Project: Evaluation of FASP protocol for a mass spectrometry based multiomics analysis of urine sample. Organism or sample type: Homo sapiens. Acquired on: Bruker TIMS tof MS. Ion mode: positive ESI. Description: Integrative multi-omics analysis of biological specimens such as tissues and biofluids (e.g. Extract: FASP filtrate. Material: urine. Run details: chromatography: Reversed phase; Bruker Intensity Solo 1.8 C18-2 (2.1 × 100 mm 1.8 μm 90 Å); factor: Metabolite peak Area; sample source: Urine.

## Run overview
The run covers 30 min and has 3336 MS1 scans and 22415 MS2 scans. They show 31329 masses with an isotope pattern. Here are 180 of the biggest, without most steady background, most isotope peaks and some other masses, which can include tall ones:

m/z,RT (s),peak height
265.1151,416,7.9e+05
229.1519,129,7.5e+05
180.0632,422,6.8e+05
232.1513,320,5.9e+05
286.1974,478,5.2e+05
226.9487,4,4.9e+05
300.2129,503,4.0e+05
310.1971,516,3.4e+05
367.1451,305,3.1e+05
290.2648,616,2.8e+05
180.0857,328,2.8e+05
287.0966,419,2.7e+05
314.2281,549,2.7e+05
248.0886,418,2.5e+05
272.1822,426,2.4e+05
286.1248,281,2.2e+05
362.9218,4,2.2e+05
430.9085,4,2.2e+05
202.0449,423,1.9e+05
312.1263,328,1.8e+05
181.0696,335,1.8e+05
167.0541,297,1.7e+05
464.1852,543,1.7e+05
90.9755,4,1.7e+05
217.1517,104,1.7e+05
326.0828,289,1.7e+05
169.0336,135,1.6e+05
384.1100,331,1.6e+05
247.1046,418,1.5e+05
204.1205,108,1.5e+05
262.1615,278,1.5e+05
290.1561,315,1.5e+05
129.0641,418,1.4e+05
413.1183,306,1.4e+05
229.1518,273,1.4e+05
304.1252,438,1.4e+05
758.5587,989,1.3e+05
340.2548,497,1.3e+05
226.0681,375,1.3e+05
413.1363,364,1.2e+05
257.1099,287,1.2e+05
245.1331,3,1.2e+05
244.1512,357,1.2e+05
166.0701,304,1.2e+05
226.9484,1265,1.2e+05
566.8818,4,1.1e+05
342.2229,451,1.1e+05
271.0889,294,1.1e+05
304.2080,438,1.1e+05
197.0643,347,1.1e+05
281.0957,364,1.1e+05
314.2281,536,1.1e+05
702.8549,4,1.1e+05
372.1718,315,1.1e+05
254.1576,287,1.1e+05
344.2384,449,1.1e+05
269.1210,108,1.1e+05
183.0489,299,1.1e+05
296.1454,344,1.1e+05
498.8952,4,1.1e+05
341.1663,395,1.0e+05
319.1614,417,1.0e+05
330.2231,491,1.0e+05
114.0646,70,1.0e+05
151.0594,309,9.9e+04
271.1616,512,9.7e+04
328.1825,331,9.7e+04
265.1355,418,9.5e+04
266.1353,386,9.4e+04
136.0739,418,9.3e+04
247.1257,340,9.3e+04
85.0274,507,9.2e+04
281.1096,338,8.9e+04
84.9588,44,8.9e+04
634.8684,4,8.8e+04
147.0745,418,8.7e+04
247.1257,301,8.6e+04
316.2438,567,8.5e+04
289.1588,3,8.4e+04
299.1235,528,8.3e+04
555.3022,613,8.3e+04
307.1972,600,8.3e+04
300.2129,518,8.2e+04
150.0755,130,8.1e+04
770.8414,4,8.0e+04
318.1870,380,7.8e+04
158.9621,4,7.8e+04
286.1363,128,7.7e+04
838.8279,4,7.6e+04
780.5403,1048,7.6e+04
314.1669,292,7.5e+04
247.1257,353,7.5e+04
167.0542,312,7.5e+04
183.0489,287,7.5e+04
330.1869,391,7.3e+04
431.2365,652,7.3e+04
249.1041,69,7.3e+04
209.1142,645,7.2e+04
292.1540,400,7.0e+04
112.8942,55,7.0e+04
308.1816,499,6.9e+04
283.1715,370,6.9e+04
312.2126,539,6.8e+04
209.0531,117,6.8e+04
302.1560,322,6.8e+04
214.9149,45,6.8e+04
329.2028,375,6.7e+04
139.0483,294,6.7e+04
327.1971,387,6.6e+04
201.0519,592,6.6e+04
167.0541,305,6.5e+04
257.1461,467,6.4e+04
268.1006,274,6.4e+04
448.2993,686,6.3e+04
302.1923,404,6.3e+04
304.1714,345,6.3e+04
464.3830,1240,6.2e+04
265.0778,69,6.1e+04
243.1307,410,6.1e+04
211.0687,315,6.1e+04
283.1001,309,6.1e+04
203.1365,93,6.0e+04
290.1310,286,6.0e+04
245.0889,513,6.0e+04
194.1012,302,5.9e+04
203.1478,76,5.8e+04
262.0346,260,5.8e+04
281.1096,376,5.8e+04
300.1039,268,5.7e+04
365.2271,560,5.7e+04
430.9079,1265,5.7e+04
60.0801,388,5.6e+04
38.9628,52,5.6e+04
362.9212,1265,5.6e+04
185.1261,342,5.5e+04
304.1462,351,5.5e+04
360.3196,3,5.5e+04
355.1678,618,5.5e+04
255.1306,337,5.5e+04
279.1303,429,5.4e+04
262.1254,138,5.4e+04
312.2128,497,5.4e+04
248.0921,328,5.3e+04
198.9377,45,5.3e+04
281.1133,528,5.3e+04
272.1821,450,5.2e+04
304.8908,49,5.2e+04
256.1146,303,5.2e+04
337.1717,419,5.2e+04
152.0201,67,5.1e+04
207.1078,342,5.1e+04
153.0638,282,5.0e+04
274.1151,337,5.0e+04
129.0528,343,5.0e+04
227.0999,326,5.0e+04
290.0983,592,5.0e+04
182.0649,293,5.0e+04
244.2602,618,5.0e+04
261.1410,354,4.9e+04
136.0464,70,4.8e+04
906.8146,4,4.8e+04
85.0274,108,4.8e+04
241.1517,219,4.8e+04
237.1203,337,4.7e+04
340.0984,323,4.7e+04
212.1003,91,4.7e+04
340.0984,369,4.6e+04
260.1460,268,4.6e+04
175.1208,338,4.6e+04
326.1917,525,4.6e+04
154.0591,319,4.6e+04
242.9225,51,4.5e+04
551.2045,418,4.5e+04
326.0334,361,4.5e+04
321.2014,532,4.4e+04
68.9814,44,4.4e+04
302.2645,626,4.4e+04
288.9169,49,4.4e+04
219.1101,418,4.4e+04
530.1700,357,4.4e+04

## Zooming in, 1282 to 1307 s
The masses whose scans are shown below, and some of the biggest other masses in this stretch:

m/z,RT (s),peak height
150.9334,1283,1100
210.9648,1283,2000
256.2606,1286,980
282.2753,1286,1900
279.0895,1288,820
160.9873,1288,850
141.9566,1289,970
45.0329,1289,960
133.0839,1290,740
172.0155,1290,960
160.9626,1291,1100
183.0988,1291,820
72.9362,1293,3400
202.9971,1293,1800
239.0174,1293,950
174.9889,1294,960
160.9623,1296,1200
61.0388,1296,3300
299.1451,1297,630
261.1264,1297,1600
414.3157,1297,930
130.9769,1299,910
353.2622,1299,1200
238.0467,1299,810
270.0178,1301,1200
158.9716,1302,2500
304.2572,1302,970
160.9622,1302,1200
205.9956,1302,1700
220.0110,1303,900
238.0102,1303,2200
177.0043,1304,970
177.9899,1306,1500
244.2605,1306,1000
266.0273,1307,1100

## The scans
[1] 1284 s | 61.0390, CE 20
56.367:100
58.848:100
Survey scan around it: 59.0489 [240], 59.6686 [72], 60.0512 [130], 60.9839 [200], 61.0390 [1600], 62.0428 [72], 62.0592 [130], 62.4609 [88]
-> Ion formula probably CH5N2O+. This scan alone may not settle the call. Much of the strong signal is not assigned to this ion.

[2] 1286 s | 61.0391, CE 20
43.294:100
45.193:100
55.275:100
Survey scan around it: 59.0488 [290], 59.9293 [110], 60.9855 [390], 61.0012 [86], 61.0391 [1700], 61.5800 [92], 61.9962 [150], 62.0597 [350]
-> Ion formula probably CH5N2O+. This scan alone may not settle the call. Much of the strong signal is not assigned to this ion.

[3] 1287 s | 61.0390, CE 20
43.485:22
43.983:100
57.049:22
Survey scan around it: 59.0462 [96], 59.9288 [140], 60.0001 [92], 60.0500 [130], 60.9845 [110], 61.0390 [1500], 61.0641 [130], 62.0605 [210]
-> Ion formula probably CH5N2O+. This scan alone may not settle the call. Much of the strong signal is not assigned to this ion.

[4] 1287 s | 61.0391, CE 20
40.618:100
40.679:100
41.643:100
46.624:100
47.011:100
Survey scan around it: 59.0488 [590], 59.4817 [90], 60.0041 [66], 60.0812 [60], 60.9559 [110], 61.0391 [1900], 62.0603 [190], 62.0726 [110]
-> Ion formula probably CH5N2O+. This scan alone may not settle the call. Much of the strong signal is not assigned to this ion.

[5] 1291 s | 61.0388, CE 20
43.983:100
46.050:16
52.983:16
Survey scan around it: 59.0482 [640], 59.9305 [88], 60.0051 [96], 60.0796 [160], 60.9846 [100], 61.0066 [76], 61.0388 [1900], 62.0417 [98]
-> Ion formula probably CH5N2O+. This scan alone may not settle the call. Much of the strong signal is not assigned to this ion.

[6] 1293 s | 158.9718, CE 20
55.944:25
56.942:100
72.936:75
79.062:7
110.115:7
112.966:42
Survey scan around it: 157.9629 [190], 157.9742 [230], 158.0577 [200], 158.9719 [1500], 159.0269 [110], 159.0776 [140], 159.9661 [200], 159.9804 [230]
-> Reads as inorganic or metal-containing ion.

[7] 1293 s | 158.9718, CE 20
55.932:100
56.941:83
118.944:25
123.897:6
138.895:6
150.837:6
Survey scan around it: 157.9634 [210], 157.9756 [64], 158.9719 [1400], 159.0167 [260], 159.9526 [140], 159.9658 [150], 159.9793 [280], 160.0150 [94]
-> Reads as inorganic or metal-containing ion.

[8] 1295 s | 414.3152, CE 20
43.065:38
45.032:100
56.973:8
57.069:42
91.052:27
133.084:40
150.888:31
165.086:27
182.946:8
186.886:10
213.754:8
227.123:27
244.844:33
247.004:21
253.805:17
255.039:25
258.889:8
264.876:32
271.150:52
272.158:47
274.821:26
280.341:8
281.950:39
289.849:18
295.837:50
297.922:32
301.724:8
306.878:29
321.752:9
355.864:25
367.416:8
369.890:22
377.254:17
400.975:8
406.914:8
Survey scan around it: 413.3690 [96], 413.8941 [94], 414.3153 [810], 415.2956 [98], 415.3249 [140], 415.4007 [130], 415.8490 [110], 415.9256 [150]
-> Ion formula probably C23H44NO5+. This scan alone may not settle the call. Much of the strong signal is not assigned to this ion.

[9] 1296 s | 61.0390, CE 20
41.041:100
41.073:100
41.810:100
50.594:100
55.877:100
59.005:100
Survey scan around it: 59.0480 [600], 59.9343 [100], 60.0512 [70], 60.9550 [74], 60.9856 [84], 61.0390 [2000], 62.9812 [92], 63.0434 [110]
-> Ion formula probably CH5N2O+. This scan alone may not settle the call. Much of the strong signal is not assigned to this ion.

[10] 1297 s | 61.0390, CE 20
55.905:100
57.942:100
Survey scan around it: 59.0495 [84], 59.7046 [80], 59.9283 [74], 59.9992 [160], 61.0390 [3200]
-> Ion formula probably CH5N2O+. This scan alone may not settle the call.

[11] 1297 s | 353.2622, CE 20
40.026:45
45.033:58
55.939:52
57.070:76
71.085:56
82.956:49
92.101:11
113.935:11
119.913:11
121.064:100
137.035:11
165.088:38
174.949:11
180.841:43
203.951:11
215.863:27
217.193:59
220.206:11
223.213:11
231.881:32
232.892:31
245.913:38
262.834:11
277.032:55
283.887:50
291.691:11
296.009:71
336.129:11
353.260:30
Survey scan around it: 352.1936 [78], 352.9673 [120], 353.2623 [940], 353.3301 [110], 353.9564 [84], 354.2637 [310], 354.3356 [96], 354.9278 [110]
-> Ion formula probably C21H37O4+. This ion alone may not settle the call. Much of the strong signal is not assigned to this ion.

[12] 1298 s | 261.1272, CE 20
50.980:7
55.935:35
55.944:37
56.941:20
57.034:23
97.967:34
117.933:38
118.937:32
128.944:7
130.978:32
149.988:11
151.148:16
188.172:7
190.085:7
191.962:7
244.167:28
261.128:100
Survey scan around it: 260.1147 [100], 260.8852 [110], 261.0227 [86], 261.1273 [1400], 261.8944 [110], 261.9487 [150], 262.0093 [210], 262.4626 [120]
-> By mass alone: 151.148 C11H19+, 57.034 C3H5O+.

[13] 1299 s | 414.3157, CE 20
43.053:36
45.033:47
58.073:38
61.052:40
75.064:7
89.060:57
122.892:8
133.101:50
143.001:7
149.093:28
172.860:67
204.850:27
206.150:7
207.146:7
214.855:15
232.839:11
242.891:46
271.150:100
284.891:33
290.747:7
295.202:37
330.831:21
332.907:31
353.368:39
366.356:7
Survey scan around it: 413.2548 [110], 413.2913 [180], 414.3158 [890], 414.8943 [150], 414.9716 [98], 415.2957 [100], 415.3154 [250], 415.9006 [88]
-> Ion formula probably C23H44NO5+. This scan alone may not settle the call. Much of the strong signal is not assigned to this ion.

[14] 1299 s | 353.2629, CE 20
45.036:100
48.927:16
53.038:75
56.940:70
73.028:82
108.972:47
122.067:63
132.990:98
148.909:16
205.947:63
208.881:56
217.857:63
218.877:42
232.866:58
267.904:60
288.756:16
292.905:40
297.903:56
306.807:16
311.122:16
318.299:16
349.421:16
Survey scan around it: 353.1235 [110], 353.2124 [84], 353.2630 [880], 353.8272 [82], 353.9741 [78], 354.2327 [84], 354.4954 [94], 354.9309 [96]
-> Ion formula probably C21H37O4+. This ion alone may not settle the call. Much of the strong signal is not assigned to this ion.

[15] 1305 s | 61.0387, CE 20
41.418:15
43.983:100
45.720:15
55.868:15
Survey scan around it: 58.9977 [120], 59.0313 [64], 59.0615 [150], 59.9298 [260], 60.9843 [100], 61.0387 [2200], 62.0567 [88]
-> Ion formula CH5N2O+; adduct and structure open. This scan alone may not settle the call. Much of the strong signal is not assigned to this ion.

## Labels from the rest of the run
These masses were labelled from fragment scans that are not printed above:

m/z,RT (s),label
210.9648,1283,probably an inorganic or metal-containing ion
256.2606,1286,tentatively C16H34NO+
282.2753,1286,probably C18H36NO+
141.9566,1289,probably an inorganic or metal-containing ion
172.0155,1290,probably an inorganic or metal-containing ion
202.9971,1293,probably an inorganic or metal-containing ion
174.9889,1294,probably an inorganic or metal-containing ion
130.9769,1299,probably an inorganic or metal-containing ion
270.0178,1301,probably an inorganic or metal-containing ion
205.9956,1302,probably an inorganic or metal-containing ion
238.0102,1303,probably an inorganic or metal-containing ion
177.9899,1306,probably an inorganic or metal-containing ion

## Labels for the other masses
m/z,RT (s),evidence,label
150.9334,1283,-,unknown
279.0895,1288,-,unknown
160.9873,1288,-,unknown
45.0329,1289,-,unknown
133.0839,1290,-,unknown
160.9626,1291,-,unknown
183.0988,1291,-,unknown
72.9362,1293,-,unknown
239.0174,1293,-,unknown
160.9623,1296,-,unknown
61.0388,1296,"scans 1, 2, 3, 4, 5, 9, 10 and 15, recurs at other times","tentatively CH5N2O+ (the spectrum may be mixed) (perhaps background, or a peak's tail)"
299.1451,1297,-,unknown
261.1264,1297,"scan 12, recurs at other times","unknown (perhaps background, or a peak's tail)"
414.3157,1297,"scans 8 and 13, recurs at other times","tentatively C23H44NO5+ (the spectrum may be mixed) (perhaps background, or a peak's tail)"
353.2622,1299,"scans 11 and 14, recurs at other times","tentatively C21H37O4+ (the spectrum may be mixed) (perhaps background, or a peak's tail)"
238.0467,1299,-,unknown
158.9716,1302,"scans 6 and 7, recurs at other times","probably an inorganic or metal-containing ion (perhaps background, or a peak's tail)"
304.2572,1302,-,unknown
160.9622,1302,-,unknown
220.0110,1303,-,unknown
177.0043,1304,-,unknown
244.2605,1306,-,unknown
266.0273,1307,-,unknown